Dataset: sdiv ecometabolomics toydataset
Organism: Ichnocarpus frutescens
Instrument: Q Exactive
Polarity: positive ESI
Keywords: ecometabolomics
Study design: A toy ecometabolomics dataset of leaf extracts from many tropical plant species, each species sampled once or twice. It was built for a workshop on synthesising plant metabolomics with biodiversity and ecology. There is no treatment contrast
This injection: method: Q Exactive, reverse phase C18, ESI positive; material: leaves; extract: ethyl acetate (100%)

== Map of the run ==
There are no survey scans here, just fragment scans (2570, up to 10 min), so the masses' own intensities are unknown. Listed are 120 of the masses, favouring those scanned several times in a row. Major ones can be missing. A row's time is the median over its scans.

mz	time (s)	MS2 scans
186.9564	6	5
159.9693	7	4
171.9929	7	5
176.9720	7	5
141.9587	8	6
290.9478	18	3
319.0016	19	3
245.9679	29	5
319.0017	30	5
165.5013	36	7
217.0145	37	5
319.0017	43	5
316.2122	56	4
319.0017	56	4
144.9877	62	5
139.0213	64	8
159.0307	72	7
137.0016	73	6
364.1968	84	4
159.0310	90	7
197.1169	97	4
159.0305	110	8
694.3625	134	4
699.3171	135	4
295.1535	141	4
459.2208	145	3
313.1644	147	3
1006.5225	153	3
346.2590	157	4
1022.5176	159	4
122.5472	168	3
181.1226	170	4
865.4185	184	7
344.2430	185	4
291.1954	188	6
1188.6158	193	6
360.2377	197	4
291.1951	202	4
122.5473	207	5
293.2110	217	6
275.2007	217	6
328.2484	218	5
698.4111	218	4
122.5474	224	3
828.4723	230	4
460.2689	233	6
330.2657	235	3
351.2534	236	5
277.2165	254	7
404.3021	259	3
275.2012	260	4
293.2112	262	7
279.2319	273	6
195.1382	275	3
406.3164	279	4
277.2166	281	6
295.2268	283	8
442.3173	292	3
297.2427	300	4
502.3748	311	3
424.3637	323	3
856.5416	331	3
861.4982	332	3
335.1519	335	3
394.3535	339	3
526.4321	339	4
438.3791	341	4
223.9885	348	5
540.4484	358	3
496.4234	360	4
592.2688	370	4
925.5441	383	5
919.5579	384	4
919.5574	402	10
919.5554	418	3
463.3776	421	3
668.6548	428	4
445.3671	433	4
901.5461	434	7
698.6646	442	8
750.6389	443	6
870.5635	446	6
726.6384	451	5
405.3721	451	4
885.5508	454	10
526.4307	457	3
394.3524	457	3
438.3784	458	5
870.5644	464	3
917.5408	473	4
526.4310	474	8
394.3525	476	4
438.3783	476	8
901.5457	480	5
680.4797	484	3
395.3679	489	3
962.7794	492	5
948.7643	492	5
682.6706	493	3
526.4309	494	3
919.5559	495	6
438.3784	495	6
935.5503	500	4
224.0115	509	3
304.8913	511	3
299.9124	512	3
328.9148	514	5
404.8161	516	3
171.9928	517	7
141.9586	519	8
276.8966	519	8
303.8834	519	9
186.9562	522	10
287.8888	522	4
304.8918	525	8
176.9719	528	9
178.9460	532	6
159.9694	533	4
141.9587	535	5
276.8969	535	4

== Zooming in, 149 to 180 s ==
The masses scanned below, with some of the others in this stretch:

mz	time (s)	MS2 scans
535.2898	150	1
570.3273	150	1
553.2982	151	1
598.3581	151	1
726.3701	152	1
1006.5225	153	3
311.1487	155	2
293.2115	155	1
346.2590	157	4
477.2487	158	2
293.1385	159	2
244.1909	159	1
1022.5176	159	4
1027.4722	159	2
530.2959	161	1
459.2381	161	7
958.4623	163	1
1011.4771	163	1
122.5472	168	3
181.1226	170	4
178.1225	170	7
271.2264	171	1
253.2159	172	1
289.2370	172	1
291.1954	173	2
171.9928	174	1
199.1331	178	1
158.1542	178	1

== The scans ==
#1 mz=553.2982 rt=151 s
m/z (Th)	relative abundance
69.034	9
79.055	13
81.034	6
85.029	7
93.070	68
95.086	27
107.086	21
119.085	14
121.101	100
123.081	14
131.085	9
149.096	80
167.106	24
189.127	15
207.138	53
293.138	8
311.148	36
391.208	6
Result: Composition C29H45O10+; not identified further. Confidence 0.99.
Assigned peaks: 311.148 C16H23O6+; 293.138 C16H21O5+; 207.138 C13H19O2+; 189.127 C13H17O+; 167.106 C10H15O2+; 149.096 C10H13O+; 131.085 C10H11+; 123.081 C8H11O+; 121.101 C9H13+; 119.085 C9H11+; 107.086 C8H11+; 95.086 C7H11+; 93.070 C7H9+; 85.029 C4H5O2+; 81.034 C5H5O+; 79.055 C6H7+; 69.034 C4H5O+

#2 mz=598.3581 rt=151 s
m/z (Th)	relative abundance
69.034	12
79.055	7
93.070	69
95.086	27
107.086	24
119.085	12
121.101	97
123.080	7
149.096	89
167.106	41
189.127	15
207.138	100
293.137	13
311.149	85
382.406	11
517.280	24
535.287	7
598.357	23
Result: Tentative composition C31H52NO10+. Confidence 0.55.
Assigned peaks: 598.357 C31H52NO10+ (precursor); 517.280 C29H41O8+; 311.149 C16H23O6+; 293.137 C16H21O5+; 207.138 C13H19O2+; 189.127 C13H17O+; 167.106 C10H15O2+; 149.096 C10H13O+; 123.080 C8H11O+; 121.101 C9H13+; 119.085 C9H11+; 107.086 C8H11+; 95.086 C7H11+; 93.070 C7H9+; 79.055 C6H7+; 69.034 C4H5O+

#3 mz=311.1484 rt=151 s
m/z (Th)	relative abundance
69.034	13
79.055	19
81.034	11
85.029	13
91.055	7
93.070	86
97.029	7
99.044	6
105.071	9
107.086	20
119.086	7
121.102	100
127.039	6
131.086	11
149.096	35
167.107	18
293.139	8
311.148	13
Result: Composition C16H23O6+; not identified further. Confidence 1.00.
Assigned peaks: 311.148 C16H23O6+ (precursor); 293.139 C16H21O5+ loss of H2O; 167.107 C10H15O2+ loss of C6H8O4; 149.096 C10H13O+ loss of C6H10O5; 131.086 C10H11+ loss of C6H12O6; 127.039 C6H7O3+ loss of C10H16O3; 121.102 C9H13+ loss of C7H10O6; 119.086 C9H11+ loss of C7H12O6; 107.086 C8H11+; 105.071 C8H9+; 99.044 C5H7O2+; 97.029 C5H5O2+; 93.070 C7H9+; 91.055 C7H7+; 85.029 C4H5O2+; 81.034 C5H5O+; 79.055 C6H7+; 69.034 C4H5O+

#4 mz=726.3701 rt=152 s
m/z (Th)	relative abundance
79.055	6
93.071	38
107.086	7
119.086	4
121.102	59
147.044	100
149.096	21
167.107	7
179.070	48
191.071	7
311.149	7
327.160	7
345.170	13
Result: Likely formula C36H52O14 ([M+NH4]+, ion C36H56NO14+). Confidence 0.79.
Assigned peaks: 345.170 C20H25O5+; 327.160 C20H23O4+; 311.149 C16H23O6+; 191.071 C11H11O3+; 179.070 C10H11O3+; 167.107 C10H15O2+; 149.096 C10H13O+; 147.044 C9H7O2+; 121.102 C9H13+; 119.086 C9H11+; 107.086 C8H11+; 93.071 C7H9+; 79.055 C6H7+

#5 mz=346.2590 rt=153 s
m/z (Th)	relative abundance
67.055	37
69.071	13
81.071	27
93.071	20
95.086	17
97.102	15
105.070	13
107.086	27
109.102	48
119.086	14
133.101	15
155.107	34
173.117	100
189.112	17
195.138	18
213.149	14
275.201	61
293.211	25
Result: Likely formula C18H32O5 ([M+NH4]+, ion C18H36NO5+). Confidence 0.99.
Assigned peaks: 293.211 C18H29O3+ loss of 2 H2O + NH3; 275.201 C18H27O2+; 213.149 C12H21O3+ loss of C6H15NO2; 189.112 C9H17O4+ loss of C9H19NO; 173.117 C9H17O3+ loss of C9H19NO2; 155.107 C9H15O2+ loss of C9H21NO3; 133.101 C10H13+; 119.086 C9H11+; 109.102 C8H13+; 107.086 C8H11+; 105.070 C8H9+; 97.102 C7H13+; 95.086 C7H11+; 93.071 C7H9+; 81.071 C6H9+; 69.071 C5H9+; 67.055 C5H7+

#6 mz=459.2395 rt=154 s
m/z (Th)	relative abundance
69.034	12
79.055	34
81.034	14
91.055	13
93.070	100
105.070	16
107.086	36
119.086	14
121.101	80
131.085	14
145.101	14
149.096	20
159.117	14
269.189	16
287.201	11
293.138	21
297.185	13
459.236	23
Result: Composition C26H35O7+; not identified further. Confidence 0.96.
Assigned peaks: 459.236 C26H35O7+ (precursor); 297.185 C20H25O2+ loss of C6H10O5; 293.138 C16H21O5+ loss of C10H14O2; 287.201 C19H27O2+ loss of C7H8O5; 269.189 C19H25O+ loss of C7H10O6; 159.117 C12H15+; 149.096 C10H13O+; 145.101 C11H13+; 131.085 C10H11+; 121.101 C9H13+; 119.086 C9H11+; 107.086 C8H11+; 105.070 C8H9+; 93.070 C7H9+; 91.055 C7H7+; 81.034 C5H5O+; 79.055 C6H7+; 69.034 C4H5O+

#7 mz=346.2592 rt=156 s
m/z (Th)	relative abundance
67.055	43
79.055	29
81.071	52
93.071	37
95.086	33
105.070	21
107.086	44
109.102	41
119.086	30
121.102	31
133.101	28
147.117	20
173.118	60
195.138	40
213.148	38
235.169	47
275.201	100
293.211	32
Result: Likely formula C18H32O5 ([M+NH4]+, ion C18H36NO5+). Confidence 0.97.
Assigned peaks: 293.211 C18H29O3+ loss of 2 H2O + NH3; 275.201 C18H27O2+; 235.169 C15H23O2+; 213.148 C12H21O3+ loss of C6H15NO2; 173.118 C9H17O3+ loss of C9H19NO2; 147.117 C11H15+; 133.101 C10H13+; 121.102 C9H13+; 119.086 C9H11+; 109.102 C8H13+; 107.086 C8H11+; 105.070 C8H9+; 95.086 C7H11+; 93.071 C7H9+; 81.071 C6H9+; 79.055 C6H7+; 67.055 C5H7+

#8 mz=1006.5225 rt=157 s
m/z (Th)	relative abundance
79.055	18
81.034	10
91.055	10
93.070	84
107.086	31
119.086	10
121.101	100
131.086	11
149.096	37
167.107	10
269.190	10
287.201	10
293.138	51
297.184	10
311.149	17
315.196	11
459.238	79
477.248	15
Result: Likely formula C48H76O21 ([M+NH4]+, ion C48H80NO21+). Confidence 0.83.
Assigned peaks: 477.248 C26H37O8+; 459.238 C26H35O7+; 315.196 C20H27O3+; 311.149 C16H23O6+; 297.184 C20H25O2+; 293.138 C16H21O5+; 287.201 C19H27O2+; 269.190 C19H25O+; 167.107 C10H15O2+; 149.096 C10H13O+; 131.086 C10H11+; 121.101 C9H13+; 119.086 C9H11+; 107.086 C8H11+; 93.070 C7H9+; 91.055 C7H7+; 81.034 C5H5O+; 79.055 C6H7+

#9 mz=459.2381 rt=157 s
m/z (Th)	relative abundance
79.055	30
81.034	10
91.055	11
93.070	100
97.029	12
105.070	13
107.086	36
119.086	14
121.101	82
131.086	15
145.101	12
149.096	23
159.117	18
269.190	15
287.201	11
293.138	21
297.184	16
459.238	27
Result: Composition C26H35O7+; not identified further. Confidence 0.96.
Assigned peaks: 459.238 C26H35O7+ (precursor); 297.184 C20H25O2+ loss of C6H10O5; 293.138 C16H21O5+ loss of C10H14O2; 287.201 C19H27O2+ loss of C7H8O5; 269.190 C19H25O+ loss of C7H10O6; 159.117 C12H15+; 149.096 C10H13O+; 145.101 C11H13+; 131.086 C10H11+; 121.101 C9H13+; 119.086 C9H11+; 107.086 C8H11+; 105.070 C8H9+; 97.029 C5H5O2+; 93.070 C7H9+; 91.055 C7H7+; 81.034 C5H5O+; 79.055 C6H7+

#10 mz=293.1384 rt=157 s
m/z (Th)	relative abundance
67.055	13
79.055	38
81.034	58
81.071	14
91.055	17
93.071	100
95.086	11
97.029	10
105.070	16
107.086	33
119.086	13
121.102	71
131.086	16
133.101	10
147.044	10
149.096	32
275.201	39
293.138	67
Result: Composition C16H21O5+; not identified further. Confidence 0.99.
Assigned peaks: 293.138 C16H21O5+ (precursor); 149.096 C10H13O+ loss of C6H8O4; 147.044 C9H7O2+ loss of C7H14O3; 133.101 C10H13+ loss of C6H8O5; 131.086 C10H11+ loss of C6H10O5; 121.102 C9H13+ loss of C7H8O5; 119.086 C9H11+ loss of C7H10O5; 107.086 C8H11+ loss of C8H10O5; 105.070 C8H9+ loss of C8H12O5; 97.029 C5H5O2+ loss of C11H16O3; 95.086 C7H11+ loss of C9H10O5; 93.071 C7H9+; 91.055 C7H7+; 81.071 C6H9+; 81.034 C5H5O+; 79.055 C6H7+; 67.055 C5H7+

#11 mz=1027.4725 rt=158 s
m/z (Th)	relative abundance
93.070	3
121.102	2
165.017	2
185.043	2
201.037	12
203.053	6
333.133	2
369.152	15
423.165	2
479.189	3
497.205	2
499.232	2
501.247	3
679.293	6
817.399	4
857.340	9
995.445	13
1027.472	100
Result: Likely formula C48H76O22 ([M+Na]+, ion C48H76NaO22+). Confidence 0.89.
Assigned peaks: 1027.472 C48H76NaO22+ (precursor); 995.445 C47H72NaO21+ loss of CH4O; 817.399 C41H62NaO15+; 497.205 C24H33O11+; 203.053 C6H12NaO6+; 201.037 C6H10NaO6+; 185.043 C6H10NaO5+; 165.017 C6H6NaO4+; 121.102 C9H13+; 93.070 C7H9+

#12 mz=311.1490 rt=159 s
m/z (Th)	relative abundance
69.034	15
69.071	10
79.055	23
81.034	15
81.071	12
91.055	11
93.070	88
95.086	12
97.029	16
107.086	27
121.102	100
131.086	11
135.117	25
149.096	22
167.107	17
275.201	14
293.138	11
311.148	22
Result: Composition C16H23O6+; not identified further. Confidence 0.99.
Assigned peaks: 311.148 C16H23O6+ (precursor); 293.138 C16H21O5+ loss of H2O; 167.107 C10H15O2+ loss of C6H8O4; 149.096 C10H13O+ loss of C6H10O5; 135.117 C10H15+ loss of C6H8O6; 131.086 C10H11+ loss of C6H12O6; 121.102 C9H13+ loss of C7H10O6; 107.086 C8H11+; 97.029 C5H5O2+; 95.086 C7H11+; 93.070 C7H9+; 91.055 C7H7+; 81.071 C6H9+; 81.034 C5H5O+; 79.055 C6H7+; 69.071 C5H9+; 69.034 C4H5O+

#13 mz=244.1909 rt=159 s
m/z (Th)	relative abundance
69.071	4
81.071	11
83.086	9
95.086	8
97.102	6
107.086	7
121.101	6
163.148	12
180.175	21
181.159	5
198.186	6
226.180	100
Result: Likely formula C13H25NO3 ([M+H]+, ion C13H26NO3+). Confidence 0.99.
Assigned peaks: 226.180 C13H24NO2+ loss of H2O; 198.186 C12H24NO+ loss of CH2O2; 181.159 C12H21O+ loss of CH5NO2; 180.175 C12H22N+ loss of CH2O2 + H2O; 163.148 C12H19+; 121.101 C9H13+; 107.086 C8H11+; 97.102 C7H13+ loss of C6H13NO3; 95.086 C7H11+ loss of C6H15NO3; 83.086 C6H11+ loss of C7H15NO3; 81.071 C6H9+ loss of C7H17NO3; 69.071 C5H9+ loss of C8H17NO3
Possible structures for C13H25NO3 [M+H]+ (probability): 0.21 13-amino-13-oxotridecanoic acid, NC(=O)CCCCCCCCCCCC(=O)O (in silico); 0.79 other

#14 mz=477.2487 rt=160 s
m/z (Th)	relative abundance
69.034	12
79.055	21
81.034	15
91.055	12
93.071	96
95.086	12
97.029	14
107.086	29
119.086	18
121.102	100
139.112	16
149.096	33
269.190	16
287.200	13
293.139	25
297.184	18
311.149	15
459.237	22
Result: [M+H-2H2O]+ of C26H40O10; a weak lead is Cuniloside, CC(C)(O)C1CC=C(C(=O)OCC2OC(OC(=O)C3=CCC(C(C)(C)O)CC3)C(O)C(O)C2O)CC1 or something close to it. Confidence 0.57.
Assigned peaks: 459.237 C26H35O7+ loss of H2O; 311.149 C16H23O6+ loss of C10H14O2; 297.184 C20H25O2+ loss of C6H12O6; 293.139 C16H21O5+ loss of C10H16O3; 287.200 C19H27O2+ loss of C7H10O6; 269.190 C19H25O+; 149.096 C10H13O+; 139.112 C9H15O+; 121.102 C9H13+; 119.086 C9H11+; 107.086 C8H11+; 97.029 C5H5O2+; 95.086 C7H11+; 93.071 C7H9+; 91.055 C7H7+; 81.034 C5H5O+; 79.055 C6H7+; 69.034 C4H5O+

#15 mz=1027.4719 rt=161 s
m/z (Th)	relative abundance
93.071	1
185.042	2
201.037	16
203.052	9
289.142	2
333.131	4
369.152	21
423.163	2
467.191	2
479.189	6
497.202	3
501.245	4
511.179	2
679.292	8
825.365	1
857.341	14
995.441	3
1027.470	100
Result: Likely formula C48H76O22 ([M+Na]+, ion C48H76NaO22+). Confidence 0.90.
Assigned peaks: 1027.470 C48H76NaO22+ (precursor); 679.292 C32H48NaO14+; 289.142 C15H22NaO4+; 203.052 C6H12NaO6+; 201.037 C6H10NaO6+; 185.042 C6H10NaO5+; 93.071 C7H9+

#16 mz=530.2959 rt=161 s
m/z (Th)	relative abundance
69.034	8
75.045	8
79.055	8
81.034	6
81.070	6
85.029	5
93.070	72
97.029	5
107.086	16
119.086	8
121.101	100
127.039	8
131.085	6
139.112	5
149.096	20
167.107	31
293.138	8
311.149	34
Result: Likely formula C26H40O10 ([M+NH4]+, ion C26H44NO10+). Confidence 0.99.
Assigned peaks: 311.149 C16H23O6+; 293.138 C16H21O5+; 167.107 C10H15O2+; 149.096 C10H13O+; 139.112 C9H15O+; 131.085 C10H11+; 127.039 C6H7O3+; 121.101 C9H13+; 119.086 C9H11+; 107.086 C8H11+; 97.029 C5H5O2+; 93.070 C7H9+; 85.029 C4H5O2+; 81.070 C6H9+; 81.034 C5H5O+; 79.055 C6H7+; 75.045 C3H7O2+; 69.034 C4H5O+
Possible structures for C26H40O10 [M+NH4]+ (probability): 0.17 Cuniloside, CC(C)(O)C1CC=C(C(=O)OCC2OC(OC(=O)C3=CCC(C(C)(C)O)CC3)C(O)C(O)C2O)CC1; 0.06 CC(=CCO)CCC=C(C)C(=O)OCC1OC(OC(=O)C(C)=CCCC(C)=CCO)C(O)C(O)C1O (in silico); 0.03 C=CC(C)(O)CCC=C(C)C(=O)OC1OC(COC(=O)C2=CCC(C(C)(C)O)CC2)C(O)C(O)C1O; 0.74 other

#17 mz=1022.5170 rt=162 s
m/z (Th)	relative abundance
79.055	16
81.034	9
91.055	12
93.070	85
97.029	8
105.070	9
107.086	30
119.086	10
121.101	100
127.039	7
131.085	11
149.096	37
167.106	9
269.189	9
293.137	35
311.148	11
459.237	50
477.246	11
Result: Comes out with scan 11, and together they fit one molecule, C48H76O22, as [M+Na]+ there and [M+NH4]+ here. So this ion is probably C48H80NO22+.
Assigned peaks: 459.237 C26H35O7+; 311.148 C16H23O6+; 293.137 C16H21O5+; 269.189 C19H25O+; 167.106 C10H15O2+; 149.096 C10H13O+; 131.085 C10H11+; 127.039 C6H7O3+; 121.101 C9H13+; 119.086 C9H11+; 107.086 C8H11+; 105.070 C8H9+; 97.029 C5H5O2+; 93.070 C7H9+; 91.055 C7H7+; 81.034 C5H5O+; 79.055 C6H7+

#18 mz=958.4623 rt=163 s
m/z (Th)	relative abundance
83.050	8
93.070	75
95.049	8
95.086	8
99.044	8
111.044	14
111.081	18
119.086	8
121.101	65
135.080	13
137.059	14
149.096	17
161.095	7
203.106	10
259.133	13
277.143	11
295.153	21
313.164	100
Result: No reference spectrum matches. No confident formula. Low-mass fragments fit 121.101 C9H13+, 119.086 C9H11+, 95.086 C7H11+, 93.070 C7H9+.

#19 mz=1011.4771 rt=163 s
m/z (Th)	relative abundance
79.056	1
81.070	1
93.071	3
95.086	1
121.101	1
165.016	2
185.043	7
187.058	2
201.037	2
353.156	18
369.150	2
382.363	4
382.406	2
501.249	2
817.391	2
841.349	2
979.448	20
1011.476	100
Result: Tentative composition C48H76NaO21+. Confidence 0.83.
Assigned peaks: 1011.476 C48H76NaO21+ (precursor); 979.448 C47H72NaO20+ loss of CH4O; 817.391 C39H61O18+ loss of C9H15NaO3; 369.150 C25H21O3+; 201.037 C6H10NaO6+; 187.058 C6H12NaO5+; 185.043 C6H10NaO5+; 165.016 C6H6NaO4+; 121.101 C9H13+; 95.086 C7H11+; 93.071 C7H9+; 81.070 C6H9+; 79.056 C6H7+

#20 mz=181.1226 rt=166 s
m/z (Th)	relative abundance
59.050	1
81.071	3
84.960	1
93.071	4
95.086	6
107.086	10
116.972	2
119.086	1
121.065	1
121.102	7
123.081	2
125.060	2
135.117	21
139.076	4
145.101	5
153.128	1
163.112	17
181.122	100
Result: Dihydroactinidiolide, C11H16O2, [M+H]+, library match (level 2). SMILES CC1(C)CCCC2(C)OC(=O)C=C12.
Assigned peaks: 181.122 C11H17O2+ (precursor); 163.112 C11H15O+ loss of H2O; 153.128 C10H17O+ loss of CO; 145.101 C11H13+ loss of 2 H2O; 139.076 C8H11O2+ loss of C3H6; 135.117 C10H15+ loss of CH2O2; 125.060 C7H9O2+ loss of C4H8; 123.081 C8H11O+ loss of C3H6O; 121.102 C9H13+ loss of C2H4O2; 121.065 C8H9O+ loss of C3H8O; 119.086 C9H11+ loss of C2H6O2; 107.086 C8H11+ loss of C3H6O2; 95.086 C7H11+ loss of C4H6O2; 93.071 C7H9+ loss of C4H8O2; 81.071 C6H9+ loss of C5H8O2; 59.050 C3H7O+ loss of C8H10O

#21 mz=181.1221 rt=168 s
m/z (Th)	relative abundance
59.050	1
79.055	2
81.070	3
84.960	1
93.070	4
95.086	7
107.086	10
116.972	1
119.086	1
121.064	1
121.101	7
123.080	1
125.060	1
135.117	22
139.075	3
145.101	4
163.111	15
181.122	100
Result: Neutral formula C11H16O2 ([M+H]+); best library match Dihydroactinidiolide, SMILES CC1(C)CCCC2(C)OC(=O)C=C12.
Assigned peaks: 181.122 C11H17O2+ (precursor); 163.111 C11H15O+ loss of H2O; 145.101 C11H13+ loss of 2 H2O; 139.075 C8H11O2+ loss of C3H6; 135.117 C10H15+ loss of CH2O2; 125.060 C7H9O2+ loss of C4H8; 123.080 C8H11O+ loss of C3H6O; 121.101 C9H13+ loss of C2H4O2; 121.064 C8H9O+ loss of C3H8O; 119.086 C9H11+ loss of C2H6O2; 107.086 C8H11+ loss of C3H6O2; 95.086 C7H11+ loss of C4H6O2; 93.070 C7H9+ loss of C4H8O2; 81.070 C6H9+ loss of C5H8O2; 79.055 C6H7+ loss of C5H10O2; 59.050 C3H7O+ loss of C8H10O

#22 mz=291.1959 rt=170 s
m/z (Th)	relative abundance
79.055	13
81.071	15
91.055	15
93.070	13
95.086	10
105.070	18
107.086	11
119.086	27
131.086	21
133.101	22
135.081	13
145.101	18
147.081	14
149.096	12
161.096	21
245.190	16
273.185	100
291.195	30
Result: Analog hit: Prostaglandin A1 | CCCCCC(O)C=CC1C=CC(=O)C1CCCCCCC(=O)O | [M+H-H2O]+ | delta -28.0313 | -C2H4. That gives C18H27O3+. The formula is firmer than the structure.
Assigned peaks: 291.195 C18H27O3+ (precursor); 273.185 C18H25O2+ loss of H2O; 245.190 C17H25O+ loss of CH2O2; 161.096 C11H13O+ loss of C7H14O2; 147.081 C10H11O+ loss of C8H16O2; 145.101 C11H13+ loss of C7H14O3; 135.081 C9H11O+ loss of C9H16O2; 133.101 C10H13+ loss of C8H14O3; 131.086 C10H11+ loss of C8H16O3; 119.086 C9H11+ loss of C9H16O3; 107.086 C8H11+ loss of C10H16O3; 105.070 C8H9+ loss of C10H18O3; 95.086 C7H11+ loss of C11H16O3; 93.070 C7H9+ loss of C11H18O3; 91.055 C7H7+; 81.071 C6H9+; 79.055 C6H7+

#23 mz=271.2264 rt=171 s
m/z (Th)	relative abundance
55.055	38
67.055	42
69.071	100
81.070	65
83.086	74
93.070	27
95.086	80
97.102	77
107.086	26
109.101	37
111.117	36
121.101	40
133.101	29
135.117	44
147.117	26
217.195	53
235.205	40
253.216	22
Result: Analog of FA 16:1; mass difference +15.9949, +O. So [M+H]+ of C16H30O3. Suggests an extra oxygen (hydroxylated or oxidized form). The scaffold is a hypothesis.
Assigned peaks: 253.216 C16H29O2+ loss of H2O; 235.205 C16H27O+ loss of 2 H2O; 135.117 C10H15+; 121.101 C9H13+; 111.117 C8H15+ loss of C8H16O3; 109.101 C8H13+ loss of C8H18O3; 107.086 C8H11+; 97.102 C7H13+ loss of C9H18O3; 95.086 C7H11+ loss of C9H20O3; 93.070 C7H9+; 83.086 C6H11+ loss of C10H20O3; 81.070 C6H9+ loss of C10H22O3; 69.071 C5H9+; 67.055 C5H7+; 55.055 C4H7+

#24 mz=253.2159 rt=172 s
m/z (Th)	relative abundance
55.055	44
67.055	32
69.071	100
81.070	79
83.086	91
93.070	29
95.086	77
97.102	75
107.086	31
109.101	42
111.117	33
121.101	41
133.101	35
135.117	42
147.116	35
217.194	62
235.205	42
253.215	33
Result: Appears at about the same time as scan 23, and together they fit one molecule, C16H30O3, as [M+H]+ there and [M+H-H2O]+ here. That would make the ion C16H29O2+.
Assigned peaks: 253.215 C16H29O2+ (precursor); 235.205 C16H27O+ loss of H2O; 217.194 C16H25+ loss of 2 H2O; 135.117 C10H15+ loss of C6H14O2; 133.101 C10H13+; 121.101 C9H13+ loss of C7H16O2; 111.117 C8H15+ loss of C8H14O2; 109.101 C8H13+ loss of C8H16O2; 107.086 C8H11+ loss of C8H18O2; 97.102 C7H13+ loss of C9H16O2; 95.086 C7H11+ loss of C9H18O2; 93.070 C7H9+ loss of C9H20O2; 83.086 C6H11+ loss of C10H18O2; 81.070 C6H9+ loss of C10H20O2; 69.071 C5H9+ loss of C11H20O2; 67.055 C5H7+ loss of C11H22O2; 55.055 C4H7+ loss of C12H22O2

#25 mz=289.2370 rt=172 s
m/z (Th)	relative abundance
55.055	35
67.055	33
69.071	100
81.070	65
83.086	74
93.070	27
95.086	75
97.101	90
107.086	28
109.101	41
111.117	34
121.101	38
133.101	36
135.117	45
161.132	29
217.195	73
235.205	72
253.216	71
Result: Likely formula C16H32O4 ([M+H]+, ion C16H33O4+). Confidence 1.00.
Assigned peaks: 253.216 C16H29O2+ loss of 2 H2O; 235.205 C16H27O+ loss of 3 H2O; 217.195 C16H25+; 135.117 C10H15+; 133.101 C10H13+; 121.101 C9H13+; 111.117 C8H15+ loss of C8H18O4; 109.101 C8H13+; 107.086 C8H11+; 97.101 C7H13+ loss of C9H20O4; 95.086 C7H11+; 93.070 C7H9+; 83.086 C6H11+; 81.070 C6H9+; 69.071 C5H9+; 67.055 C5H7+; 55.055 C4H7+
Possible structures for C16H32O4 [M+H]+ (probability): 0.13 10,16-dihydroxyhexadecanoic acid, O=C(O)CCCCCCCCC(O)CCCCCCO; 0.05 9,16-dihydroxy-palmitic acid, O=C(O)CCCCCCCC(O)CCCCCCCO; 0.03 11,16-dihydroxyhexadecanoic acid, O=C(O)CCCCCCCCCC(O)CCCCCO; 0.79 other

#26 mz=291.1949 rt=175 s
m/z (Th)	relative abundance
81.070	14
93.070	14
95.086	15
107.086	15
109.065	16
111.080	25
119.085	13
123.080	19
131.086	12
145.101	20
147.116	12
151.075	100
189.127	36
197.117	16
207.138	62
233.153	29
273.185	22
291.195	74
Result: Composition C18H27O3+; not identified further. Confidence 0.99.
Assigned peaks: 291.195 C18H27O3+ (precursor); 273.185 C18H25O2+ loss of H2O; 233.153 C15H21O2+ loss of C3H6O; 207.138 C13H19O2+ loss of C5H8O; 197.117 C11H17O3+ loss of C7H10; 189.127 C13H17O+ loss of C5H10O2; 151.075 C9H11O2+ loss of C9H16O; 147.116 C11H15+ loss of C7H12O3; 145.101 C11H13+ loss of C7H14O3; 131.086 C10H11+ loss of C8H16O3; 123.080 C8H11O+ loss of C10H16O2; 119.085 C9H11+ loss of C9H16O3; 111.080 C7H11O+ loss of C11H16O2; 109.065 C7H9O+ loss of C11H18O2; 107.086 C8H11+ loss of C10H16O3; 95.086 C7H11+ loss of C11H16O3; 93.070 C7H9+ loss of C11H18O3; 81.070 C6H9+

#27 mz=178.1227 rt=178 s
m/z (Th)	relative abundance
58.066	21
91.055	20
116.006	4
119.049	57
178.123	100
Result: Composition C11H16NO+; not identified further. Confidence 1.00.
Assigned peaks: 178.123 C11H16NO+ (precursor); 119.049 C8H7O+ loss of C3H9N; 91.055 C7H7+ loss of C4H9NO; 58.066 C3H8N+ loss of C8H8O
Possible structures for C11H16NO [M]+ (probability): 0.34 (3-formylphenyl)methyl-trimethylazanium, C[N+](C)(C)Cc1cccc(C=O)c1; 0.27 (2-formylphenyl)methyl-trimethylazanium, C[N+](C)(C)Cc1ccccc1C=O; 0.16 trimethyl(phenacyl)azanium, C[N+](C)(C)CC(=O)c1ccccc1; 0.04 (4-formylphenyl)methyl-trimethylazanium, C[N+](C)(C)Cc1ccc(C=O)cc1; 0.19 other

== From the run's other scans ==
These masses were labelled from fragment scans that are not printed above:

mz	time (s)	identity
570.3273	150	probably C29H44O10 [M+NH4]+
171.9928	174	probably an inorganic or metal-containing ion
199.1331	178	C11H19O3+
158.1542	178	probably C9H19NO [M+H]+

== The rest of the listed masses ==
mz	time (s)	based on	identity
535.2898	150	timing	probably [M+H-H2O]+ of the molecule that gives 570.3273 (C29H44O10)
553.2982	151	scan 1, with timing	probably [M+H]+ of the molecule that gives 570.3273 (C29H44O10)
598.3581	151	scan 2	tentatively C31H52NO10+
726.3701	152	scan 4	probably C36H52O14 [M+NH4]+
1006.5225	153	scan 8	probably C48H76O21 [M+NH4]+
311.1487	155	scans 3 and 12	C16H23O6+
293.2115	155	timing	probably [M+H-2H2O]+ of the molecule that gives 346.2590 (C18H32O5)
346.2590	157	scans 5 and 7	probably C18H32O5 [M+NH4]+
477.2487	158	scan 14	tentatively Cuniloside or an isomer, C26H40O10 [M+H-2H2O]+
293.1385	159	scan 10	C16H21O5+
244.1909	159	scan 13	probably C13H25NO3 [M+H]+
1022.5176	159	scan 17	probably C48H76O22 [M+NH4]+
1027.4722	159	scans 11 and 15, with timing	probably [M+Na]+ of the molecule that gives 1022.5176 (C48H76O22)
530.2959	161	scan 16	probably C26H40O10 [M+NH4]+
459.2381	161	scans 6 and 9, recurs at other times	C26H35O7+ (perhaps background, or a peak's tail)
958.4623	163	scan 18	unknown
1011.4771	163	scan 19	tentatively C48H76NaO21+
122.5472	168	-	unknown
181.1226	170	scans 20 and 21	putatively Dihydroactinidiolide, C11H16O2 [M+H]+
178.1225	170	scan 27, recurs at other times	C11H16NO+ (perhaps background, or a peak's tail)
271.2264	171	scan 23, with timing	probably [M+H-H2O]+ of the molecule that gives 289.2370 (C16H32O4)
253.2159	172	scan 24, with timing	probably [M+H-2H2O]+ of the molecule that gives 289.2370 (C16H32O4)
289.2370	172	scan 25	probably C16H32O4 [M+H]+
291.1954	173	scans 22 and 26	C18H27O3+

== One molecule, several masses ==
- At 150 s, 3 masses probably come from one molecule, C29H44O10: 570.3273 [M+NH4]+, 553.2982 [M+H]+ and 535.2898 [M+H-H2O]+.
- At 157 s, 2 masses probably come from one molecule, C18H32O5: 346.2590 [M+NH4]+ and 293.2115 [M+H-2H2O]+.
- At 159 s, 2 masses probably come from one molecule, C48H76O22: 1022.5176 [M+NH4]+ and 1027.4722 [M+Na]+.
- At 172 s, 3 masses probably come from one molecule, C16H32O4: 289.2370 [M+H]+, 271.2264 [M+H-H2O]+ and 253.2159 [M+H-2H2O]+.